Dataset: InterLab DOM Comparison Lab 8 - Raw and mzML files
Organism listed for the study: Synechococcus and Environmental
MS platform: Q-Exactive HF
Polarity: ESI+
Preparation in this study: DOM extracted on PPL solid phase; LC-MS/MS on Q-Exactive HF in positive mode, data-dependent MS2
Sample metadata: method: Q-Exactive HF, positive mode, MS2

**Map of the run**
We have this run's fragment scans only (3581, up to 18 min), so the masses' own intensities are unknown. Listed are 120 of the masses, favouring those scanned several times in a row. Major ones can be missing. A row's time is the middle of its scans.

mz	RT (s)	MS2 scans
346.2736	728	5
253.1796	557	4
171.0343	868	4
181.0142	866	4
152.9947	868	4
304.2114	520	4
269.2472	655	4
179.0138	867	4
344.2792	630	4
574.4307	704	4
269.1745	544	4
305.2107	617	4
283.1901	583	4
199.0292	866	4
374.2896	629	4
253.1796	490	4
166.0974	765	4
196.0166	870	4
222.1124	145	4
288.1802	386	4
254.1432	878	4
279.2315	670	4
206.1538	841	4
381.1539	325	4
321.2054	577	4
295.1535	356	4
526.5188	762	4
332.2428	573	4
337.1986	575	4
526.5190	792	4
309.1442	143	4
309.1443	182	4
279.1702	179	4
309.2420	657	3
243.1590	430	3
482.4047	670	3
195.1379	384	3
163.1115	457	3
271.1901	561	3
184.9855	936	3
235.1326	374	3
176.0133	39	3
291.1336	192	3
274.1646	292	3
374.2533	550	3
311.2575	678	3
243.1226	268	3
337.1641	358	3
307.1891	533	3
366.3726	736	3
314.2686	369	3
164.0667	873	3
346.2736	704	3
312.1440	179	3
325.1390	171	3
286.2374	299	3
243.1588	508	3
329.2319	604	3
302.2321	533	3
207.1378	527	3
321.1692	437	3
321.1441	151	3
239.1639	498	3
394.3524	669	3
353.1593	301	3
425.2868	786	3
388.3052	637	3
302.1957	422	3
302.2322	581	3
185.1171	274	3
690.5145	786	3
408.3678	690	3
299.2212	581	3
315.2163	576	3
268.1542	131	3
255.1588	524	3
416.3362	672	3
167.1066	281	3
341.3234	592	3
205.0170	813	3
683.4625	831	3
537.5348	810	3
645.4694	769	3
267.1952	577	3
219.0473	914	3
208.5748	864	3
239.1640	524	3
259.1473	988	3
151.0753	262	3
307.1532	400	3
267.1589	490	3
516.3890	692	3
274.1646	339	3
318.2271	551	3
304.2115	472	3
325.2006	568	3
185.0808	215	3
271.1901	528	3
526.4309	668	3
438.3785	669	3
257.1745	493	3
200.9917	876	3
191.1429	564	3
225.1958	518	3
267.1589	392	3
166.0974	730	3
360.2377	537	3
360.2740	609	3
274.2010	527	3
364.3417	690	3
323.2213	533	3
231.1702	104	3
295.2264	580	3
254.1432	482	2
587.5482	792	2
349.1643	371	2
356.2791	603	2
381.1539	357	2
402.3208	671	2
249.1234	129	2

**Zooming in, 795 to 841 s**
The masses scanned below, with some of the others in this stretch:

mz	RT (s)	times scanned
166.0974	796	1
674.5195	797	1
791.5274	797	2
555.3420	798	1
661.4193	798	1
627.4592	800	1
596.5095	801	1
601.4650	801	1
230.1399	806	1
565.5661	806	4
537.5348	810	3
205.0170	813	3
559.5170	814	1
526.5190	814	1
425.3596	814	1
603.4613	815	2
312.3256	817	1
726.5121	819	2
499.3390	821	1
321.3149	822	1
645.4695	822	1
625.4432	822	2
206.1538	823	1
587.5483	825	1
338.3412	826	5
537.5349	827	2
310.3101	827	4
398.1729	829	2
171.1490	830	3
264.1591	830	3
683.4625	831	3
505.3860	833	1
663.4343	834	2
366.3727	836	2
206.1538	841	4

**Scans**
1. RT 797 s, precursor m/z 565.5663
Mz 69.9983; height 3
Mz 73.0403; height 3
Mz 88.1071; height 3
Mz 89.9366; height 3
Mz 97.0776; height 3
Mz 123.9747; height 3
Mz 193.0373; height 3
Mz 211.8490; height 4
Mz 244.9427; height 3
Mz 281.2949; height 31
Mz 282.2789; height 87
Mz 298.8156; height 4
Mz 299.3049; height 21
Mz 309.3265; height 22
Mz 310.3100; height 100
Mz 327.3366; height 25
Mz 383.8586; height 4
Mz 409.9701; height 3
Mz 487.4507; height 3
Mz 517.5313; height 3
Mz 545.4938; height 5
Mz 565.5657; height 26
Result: Likely N-[2-(hexadecanoylamino)ethyl]octadecanamide, CCCCCCCCCCCCCCCCCC(=O)NCCNC(=O)CCCCCCCCCCCCCCC or a close isomer (C36H72N2O2, [M+H]+). Confidence 0.72.
Assigned peaks:
- 565.5657 precursor
- 327.3366 C20H43N2O+
- 310.3100 C20H40NO+
- 309.3265 C20H41N2+
- 282.2789 C18H36NO+
- 281.2949 C18H37N2+

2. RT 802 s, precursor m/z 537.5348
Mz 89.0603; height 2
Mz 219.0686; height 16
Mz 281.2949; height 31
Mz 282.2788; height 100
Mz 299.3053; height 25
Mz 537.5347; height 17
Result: Likely N-[2-(hexadecanoylamino)ethyl]hexadecanamide, CCCCCCCCCCCCCCCC(=O)NCCNC(=O)CCCCCCCCCCCCCCC or a close isomer (C34H68N2O2, [M+H]+). Confidence 0.72. Class: Fatty Acyls.
Assigned peaks:
- 537.5347 precursor
- 299.3053 C18H39N2O+
- 282.2788 C18H36NO+
- 281.2949 C18H37N2+

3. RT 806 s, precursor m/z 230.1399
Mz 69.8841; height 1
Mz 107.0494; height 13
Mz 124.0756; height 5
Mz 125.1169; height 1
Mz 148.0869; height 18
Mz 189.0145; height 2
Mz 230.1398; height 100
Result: By mass alone: 148.0869 C8H10N3+, 124.0756 C7H10NO+. No confident formula. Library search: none.

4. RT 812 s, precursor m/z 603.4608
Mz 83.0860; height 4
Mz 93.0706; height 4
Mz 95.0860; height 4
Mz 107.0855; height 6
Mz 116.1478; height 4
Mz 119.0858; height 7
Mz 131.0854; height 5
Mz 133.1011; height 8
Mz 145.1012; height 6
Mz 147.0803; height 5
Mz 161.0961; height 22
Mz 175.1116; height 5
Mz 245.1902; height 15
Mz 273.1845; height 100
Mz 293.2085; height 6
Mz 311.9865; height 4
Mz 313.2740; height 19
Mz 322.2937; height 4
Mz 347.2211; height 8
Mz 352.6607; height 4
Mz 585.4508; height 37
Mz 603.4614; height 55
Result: Best ion formula, uncertain: C37H63O6+. Confidence 0.82.
Assigned peaks:
- 603.4614 precursor
- 585.4508 C37H61O5+
- 347.2211 C21H31O4+
- 313.2740 C19H37O3+
- 273.1845 C18H25O2+
- 245.1902 C17H25O+
- 175.1116 C12H15O+
- 161.0961 C11H13O+
- 147.0803 C10H11O+
- 145.1012 C11H13+
- 133.1011 C10H13+
- 131.0854 C10H11+
- 119.0858 C9H11+
- 107.0855 C8H11+
- 95.0860 C7H11+
- 83.0860 C6H11+

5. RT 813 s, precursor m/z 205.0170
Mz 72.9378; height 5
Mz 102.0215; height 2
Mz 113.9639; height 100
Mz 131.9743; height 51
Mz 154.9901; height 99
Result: Probably not a sample metabolite as such: iron adduct ion, FeC7H9N4+. Confidence 0.87.

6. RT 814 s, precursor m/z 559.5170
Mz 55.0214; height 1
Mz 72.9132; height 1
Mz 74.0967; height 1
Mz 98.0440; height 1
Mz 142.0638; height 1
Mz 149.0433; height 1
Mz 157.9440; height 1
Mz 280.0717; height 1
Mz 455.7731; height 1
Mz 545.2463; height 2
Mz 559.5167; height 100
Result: Appears at about the same time as scan 2, and the two masses fit one molecule, C34H68N2O2, as [M+H]+ there and [M+Na]+ here. That would make the ion C34H68N2NaO2+.

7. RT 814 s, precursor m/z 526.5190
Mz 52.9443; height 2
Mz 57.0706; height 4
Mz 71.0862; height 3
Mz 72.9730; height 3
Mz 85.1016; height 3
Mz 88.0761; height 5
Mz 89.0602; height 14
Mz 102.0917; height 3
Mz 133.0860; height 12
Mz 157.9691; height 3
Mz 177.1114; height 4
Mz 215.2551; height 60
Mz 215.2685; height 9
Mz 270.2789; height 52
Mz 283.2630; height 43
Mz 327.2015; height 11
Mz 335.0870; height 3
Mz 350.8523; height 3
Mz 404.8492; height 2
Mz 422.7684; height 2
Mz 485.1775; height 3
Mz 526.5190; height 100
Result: Best ion formula, uncertain: C33H68NO3+. Confidence 0.77.
Assigned peaks:
- 526.5190 precursor
- 283.2630 C18H35O2+
- 270.2789 C17H36NO+
- 102.0917 C5H12NO+
- 88.0761 C4H10NO+
- 85.1016 C6H13+
- 71.0862 C5H11+
- 57.0706 C4H9+

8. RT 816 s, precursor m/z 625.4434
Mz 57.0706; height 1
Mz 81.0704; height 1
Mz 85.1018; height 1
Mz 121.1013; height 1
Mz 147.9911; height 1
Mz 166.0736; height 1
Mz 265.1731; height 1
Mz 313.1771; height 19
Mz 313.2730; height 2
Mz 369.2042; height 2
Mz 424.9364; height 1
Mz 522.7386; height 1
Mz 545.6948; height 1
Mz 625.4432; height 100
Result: Best ion formula, uncertain: C37H62NaO6+. Another ion of the same compound would help confirm this. Confidence 0.81.
Assigned peaks:
- 625.4432 precursor
- 369.2042 C21H30NaO4+
- 313.1771 C18H26NaO3+
- 57.0706 C4H9+

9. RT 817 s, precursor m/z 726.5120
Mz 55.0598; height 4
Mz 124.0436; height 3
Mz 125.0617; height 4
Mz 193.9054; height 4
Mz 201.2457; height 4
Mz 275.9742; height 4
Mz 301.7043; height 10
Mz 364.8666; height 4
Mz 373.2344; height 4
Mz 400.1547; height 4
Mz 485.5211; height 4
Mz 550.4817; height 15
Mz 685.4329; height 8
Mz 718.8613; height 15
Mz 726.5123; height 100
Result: Best ion formula, uncertain: C38H73NNaO10+. A better scan would help confirm this.

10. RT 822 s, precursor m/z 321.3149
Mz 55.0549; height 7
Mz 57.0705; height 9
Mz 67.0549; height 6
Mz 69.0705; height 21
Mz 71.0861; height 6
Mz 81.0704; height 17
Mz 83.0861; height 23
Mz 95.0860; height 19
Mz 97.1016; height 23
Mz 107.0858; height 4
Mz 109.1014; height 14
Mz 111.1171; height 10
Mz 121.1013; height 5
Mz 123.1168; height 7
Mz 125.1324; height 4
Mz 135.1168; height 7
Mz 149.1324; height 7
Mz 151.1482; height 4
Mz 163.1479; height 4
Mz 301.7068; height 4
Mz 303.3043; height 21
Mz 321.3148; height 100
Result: Composition C22H41O+; not identified further. Confidence 1.00. Class: Fatty Acyls.
Assigned peaks:
- 321.3148 precursor
- 303.3043 C22H39+
- 163.1479 C12H19+
- 151.1482 C11H19+
- 149.1324 C11H17+
- 135.1168 C10H15+
- 125.1324 C9H17+
- 123.1168 C9H15+
- 121.1013 C9H13+
- 111.1171 C8H15+
- 109.1014 C8H13+
- 107.0858 C8H11+
- 97.1016 C7H13+
- 95.0860 C7H11+
- 83.0861 C6H11+
- 81.0704 C6H9+
- 71.0861 C5H11+
- 69.0705 C5H9+
- 67.0549 C5H7+
- 57.0705 C4H9+
- 55.0549 C4H7+

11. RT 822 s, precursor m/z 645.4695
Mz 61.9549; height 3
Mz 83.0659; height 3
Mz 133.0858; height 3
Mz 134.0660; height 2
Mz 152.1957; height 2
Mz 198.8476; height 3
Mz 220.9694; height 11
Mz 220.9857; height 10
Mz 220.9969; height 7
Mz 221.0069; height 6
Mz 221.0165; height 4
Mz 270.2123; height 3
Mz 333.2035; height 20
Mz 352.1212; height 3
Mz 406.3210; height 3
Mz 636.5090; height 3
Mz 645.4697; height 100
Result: C37H66NaO7+; most likely C37H66O7 as [M+Na]+. No structure assigned.

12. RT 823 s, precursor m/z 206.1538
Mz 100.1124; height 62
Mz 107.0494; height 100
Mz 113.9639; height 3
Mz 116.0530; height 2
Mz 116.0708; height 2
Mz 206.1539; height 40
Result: C13H20NO+; most likely C13H19NO as [M+H]+. No structure assigned. Confidence 0.98. Class: Phenols.
Assigned peaks:
- 206.1539 precursor
- 107.0494 C7H7O+
- 100.1124 C6H14N+
Candidates for C13H19NO [M+H]+, with the chance of each:
- 2-[(cyclohexylamino)methyl]phenol, Oc1ccccc1CNC1CCCCC1, p=0.46
- none of these, p=0.54

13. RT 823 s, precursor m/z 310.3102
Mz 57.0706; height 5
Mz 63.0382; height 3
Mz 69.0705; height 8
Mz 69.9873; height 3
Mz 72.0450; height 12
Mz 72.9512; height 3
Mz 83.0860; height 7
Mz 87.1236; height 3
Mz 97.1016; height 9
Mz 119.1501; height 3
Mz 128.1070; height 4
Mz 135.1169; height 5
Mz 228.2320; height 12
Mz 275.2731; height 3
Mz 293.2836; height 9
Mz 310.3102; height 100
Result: Composition C20H40NO+; not identified further. May be an in-source fragment. Confidence 0.99.
Assigned peaks:
- 310.3102 precursor
- 293.2836 C20H37O+
- 275.2731 C20H35+
- 228.2320 C14H30NO+
- 135.1169 C10H15+
- 128.1070 C7H14NO+
- 97.1016 C7H13+
- 83.0860 C6H11+
- 72.0450 C3H6NO+
- 69.0705 C5H9+
- 57.0706 C4H9+

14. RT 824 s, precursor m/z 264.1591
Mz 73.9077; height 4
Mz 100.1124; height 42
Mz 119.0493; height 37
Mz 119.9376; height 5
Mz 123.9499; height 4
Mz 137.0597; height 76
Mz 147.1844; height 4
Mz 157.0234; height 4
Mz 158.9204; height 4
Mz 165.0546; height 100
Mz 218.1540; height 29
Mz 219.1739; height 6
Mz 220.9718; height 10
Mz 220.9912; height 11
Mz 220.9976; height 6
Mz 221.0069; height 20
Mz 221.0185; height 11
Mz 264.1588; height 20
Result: C15H22NO3+; most likely C15H21NO3 as [M+H]+. No structure assigned. Confidence 0.96. Class: Carboxylic acids and derivatives.
Assigned peaks:
- 264.1588 precursor
- 218.1540 C14H20NO+
- 165.0546 C9H9O3+
- 137.0597 C8H9O2+
- 119.0493 C8H7O+
- 100.1124 C6H14N+
Candidates for C15H21NO3 [M+H]+, with the chance of each:
- 2-(cyclohexylamino)-2-(4-hydroxyphenyl)propanoic acid, CC(NC1CCCCC1)(C(=O)O)c1ccc(O)cc1, p=0.21
- none of these, p=0.79

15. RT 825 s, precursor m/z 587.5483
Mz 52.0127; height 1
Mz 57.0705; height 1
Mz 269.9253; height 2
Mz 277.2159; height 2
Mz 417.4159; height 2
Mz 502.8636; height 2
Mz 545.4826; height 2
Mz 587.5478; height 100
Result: Composition C36H72N2NaO2+; not identified further. Another ion of the same compound would help confirm this.

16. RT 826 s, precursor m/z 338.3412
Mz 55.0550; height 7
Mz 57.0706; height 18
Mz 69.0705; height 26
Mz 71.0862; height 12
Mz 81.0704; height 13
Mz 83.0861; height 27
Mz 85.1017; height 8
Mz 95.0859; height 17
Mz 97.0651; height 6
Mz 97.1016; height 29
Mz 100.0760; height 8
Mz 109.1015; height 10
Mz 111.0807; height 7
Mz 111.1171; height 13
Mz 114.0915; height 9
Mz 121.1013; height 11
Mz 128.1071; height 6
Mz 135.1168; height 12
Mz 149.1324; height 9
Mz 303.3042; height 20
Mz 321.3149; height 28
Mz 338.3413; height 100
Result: [M+H]+ of FA 22:1 amide, C22H43NO; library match, given at the level the spectrum supports. The chain is known only by its carbons and double bonds. Belongs to fatty acid amide.
Assigned peaks:
- 338.3413 precursor
- 321.3149 C22H41O+
- 303.3042 C22H39+
- 149.1324 C11H17+
- 135.1168 C10H15+
- 128.1071 C7H14NO+
- 121.1013 C9H13+
- 114.0915 C6H12NO+
- 111.1171 C8H15+
- 111.0807 C7H11O+
- 109.1015 C8H13+
- 100.0760 C5H10NO+
- 97.1016 C7H13+
- 97.0651 C6H9O+
- 95.0859 C7H11+
- 85.1017 C6H13+
- 83.0861 C6H11+
- 81.0704 C6H9+
- 71.0862 C5H11+
- 69.0705 C5H9+
- 57.0706 C4H9+
- 55.0550 C4H7+

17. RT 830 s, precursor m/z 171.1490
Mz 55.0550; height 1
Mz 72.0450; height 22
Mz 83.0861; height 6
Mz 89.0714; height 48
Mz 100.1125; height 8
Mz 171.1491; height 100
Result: C9H19N2O+; most likely C9H18N2O as [M+H]+. No structure assigned. Confidence 0.89.
Assigned peaks:
- 171.1491 precursor
- 100.1125 C6H14N+
- 89.0714 C3H9N2O+
- 83.0861 C6H11+
- 72.0450 C3H6NO+
Candidates for C9H18N2O [M+H]+, with the chance of each:
- 3-Cyclohexyl-1,1-dimethylurea, CN(C)C(=O)NC1CCCCC1, p=0.28
- none of these, p=0.72

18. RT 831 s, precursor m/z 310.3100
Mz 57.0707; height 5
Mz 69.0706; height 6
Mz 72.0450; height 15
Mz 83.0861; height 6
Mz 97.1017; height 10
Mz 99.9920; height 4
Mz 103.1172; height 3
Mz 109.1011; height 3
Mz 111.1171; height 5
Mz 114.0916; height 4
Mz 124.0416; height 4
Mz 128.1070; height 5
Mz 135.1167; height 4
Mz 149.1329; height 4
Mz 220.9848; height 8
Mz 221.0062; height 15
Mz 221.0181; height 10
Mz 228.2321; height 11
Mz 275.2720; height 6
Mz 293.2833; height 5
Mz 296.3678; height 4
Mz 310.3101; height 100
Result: Composition C20H40NO+; not identified further. May be an in-source fragment. Confidence 1.00.
Assigned peaks:
- 310.3101 precursor
- 228.2321 C14H30NO+
- 149.1329 C11H17+
- 135.1167 C10H15+
- 128.1070 C7H14NO+
- 114.0916 C6H12NO+
- 111.1171 C8H15+
- 109.1011 C8H13+
- 97.1017 C7H13+
- 83.0861 C6H11+
- 72.0450 C3H6NO+
- 69.0706 C5H9+
- 57.0707 C4H9+

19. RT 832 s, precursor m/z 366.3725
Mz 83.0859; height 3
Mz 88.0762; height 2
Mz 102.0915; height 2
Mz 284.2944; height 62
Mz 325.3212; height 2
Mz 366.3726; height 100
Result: [M+H]+ of C24H47NO; a weak lead is N-cyclohexyloctadecanamide, CCCCCCCCCCCCCCCCCC(=O)NC1CCCCC1 or something close to it. Confidence 0.70.
Assigned peaks:
- 366.3726 precursor
- 284.2944 C18H38NO+
- 83.0859 C6H11+

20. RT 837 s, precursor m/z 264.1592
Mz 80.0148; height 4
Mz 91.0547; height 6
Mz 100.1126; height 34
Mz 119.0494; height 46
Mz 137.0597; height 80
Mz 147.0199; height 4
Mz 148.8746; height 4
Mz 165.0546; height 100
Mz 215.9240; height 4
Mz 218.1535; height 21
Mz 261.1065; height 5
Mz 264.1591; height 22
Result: C15H22NO3+; most likely C15H21NO3 as [M+H]+. No structure assigned. Confidence 0.99. Class: Carboxylic acids and derivatives.
Assigned peaks:
- 264.1591 precursor
- 218.1535 C14H20NO+
- 165.0546 C9H9O3+
- 137.0597 C8H9O2+
- 119.0494 C8H7O+
- 100.1126 C6H14N+
- 91.0547 C7H7+
Candidates for C15H21NO3 [M+H]+, with the chance of each:
- 2-(cyclohexylamino)-2-(4-hydroxyphenyl)propanoic acid, CC(NC1CCCCC1)(C(=O)O)c1ccc(O)cc1, p=0.21
- none of these, p=0.79

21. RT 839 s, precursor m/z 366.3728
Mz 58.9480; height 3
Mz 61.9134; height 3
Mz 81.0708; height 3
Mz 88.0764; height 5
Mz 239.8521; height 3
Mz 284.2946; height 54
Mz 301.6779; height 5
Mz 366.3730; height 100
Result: Composition C24H48NO+; not identified further. Confidence 0.96.
Assigned peaks:
- 366.3730 precursor
- 284.2946 C18H38NO+
- 88.0764 C4H10NO+
- 81.0708 C6H9+
Candidates for C24H47NO [M+H]+, with the chance of each:
- N-cyclohexyloctadecanamide, CCCCCCCCCCCCCCCCCC(=O)NC1CCCCC1, p=0.20
- N-(3-ethylcyclobutyl)octadecanamide, CCCCCCCCCCCCCCCCCC(=O)NC1CC(CC)C1, p=0.07
- N-cyclohexyl-7-ethyl-2-pentylundecanamide, CCCCCC(CCCCC(CC)CCCC)C(=O)NC1CCCCC1, p=0.03
- none of these, p=0.70

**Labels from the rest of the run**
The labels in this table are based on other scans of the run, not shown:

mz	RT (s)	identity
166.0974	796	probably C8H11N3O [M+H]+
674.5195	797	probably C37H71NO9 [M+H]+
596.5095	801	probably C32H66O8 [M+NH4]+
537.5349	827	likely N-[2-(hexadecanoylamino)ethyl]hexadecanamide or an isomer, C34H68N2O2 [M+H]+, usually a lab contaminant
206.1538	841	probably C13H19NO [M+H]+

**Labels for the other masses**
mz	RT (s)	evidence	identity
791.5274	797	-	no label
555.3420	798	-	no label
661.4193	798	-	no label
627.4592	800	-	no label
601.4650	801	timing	probably [M+Na]+ of the molecule that gives 596.5095 (C32H66O8)
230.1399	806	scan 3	no label
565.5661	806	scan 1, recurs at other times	likely N-[2-(hexadecanoylamino)ethyl]octadecanamide or an isomer, C36H72N2O2 [M+H]+, usually a lab contaminant (perhaps background, or a peak's tail)
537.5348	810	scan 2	likely N-[2-(hexadecanoylamino)ethyl]hexadecanamide or an isomer, C34H68N2O2 [M+H]+, usually a lab contaminant
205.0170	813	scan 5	probably an iron adduct ion
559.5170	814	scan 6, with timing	probably [M+Na]+ of the molecule that gives 537.5348 (likely N-[2-(hexadecanoylamino)ethyl]hexadecanamide or an isomer), usually a lab contaminant
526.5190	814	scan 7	tentatively C33H68NO3+
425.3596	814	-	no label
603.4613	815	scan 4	tentatively C37H63O6+
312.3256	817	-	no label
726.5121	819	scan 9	tentatively C38H73NNaO10+
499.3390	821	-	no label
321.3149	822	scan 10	C22H41O+
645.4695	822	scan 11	probably C37H66O7 [M+Na]+
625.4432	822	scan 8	tentatively C37H62NaO6+
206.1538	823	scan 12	probably C13H19NO [M+H]+
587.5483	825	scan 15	probably C36H72N2NaO2+
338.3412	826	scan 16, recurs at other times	putatively FA 22:1 amide, C22H43NO [M+H]+, usually a lab contaminant (perhaps background, or a peak's tail)
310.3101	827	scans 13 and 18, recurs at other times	C20H40NO+ (perhaps background, or a peak's tail)
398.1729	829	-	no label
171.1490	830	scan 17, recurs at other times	probably C9H18N2O [M+H]+ (perhaps background, or a peak's tail)
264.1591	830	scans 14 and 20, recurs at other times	probably C15H21NO3 [M+H]+ (perhaps background, or a peak's tail)
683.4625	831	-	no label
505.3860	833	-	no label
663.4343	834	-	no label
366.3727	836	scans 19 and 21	tentatively N-cyclohexyloctadecanamide or an isomer, C24H47NO [M+H]+, usually a lab contaminant

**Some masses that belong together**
- At 801 s, 2 masses probably come from one molecule, C32H66O8: 596.5095 [M+NH4]+ and 601.4650 [M+Na]+.
- At 810 s, 2 masses probably come from one molecule, likely N-[2-(hexadecanoylamino)ethyl]hexadecanamide or an isomer (C34H68N2O2), usually a lab contaminant: 537.5348 [M+H]+ and 559.5170 [M+Na]+.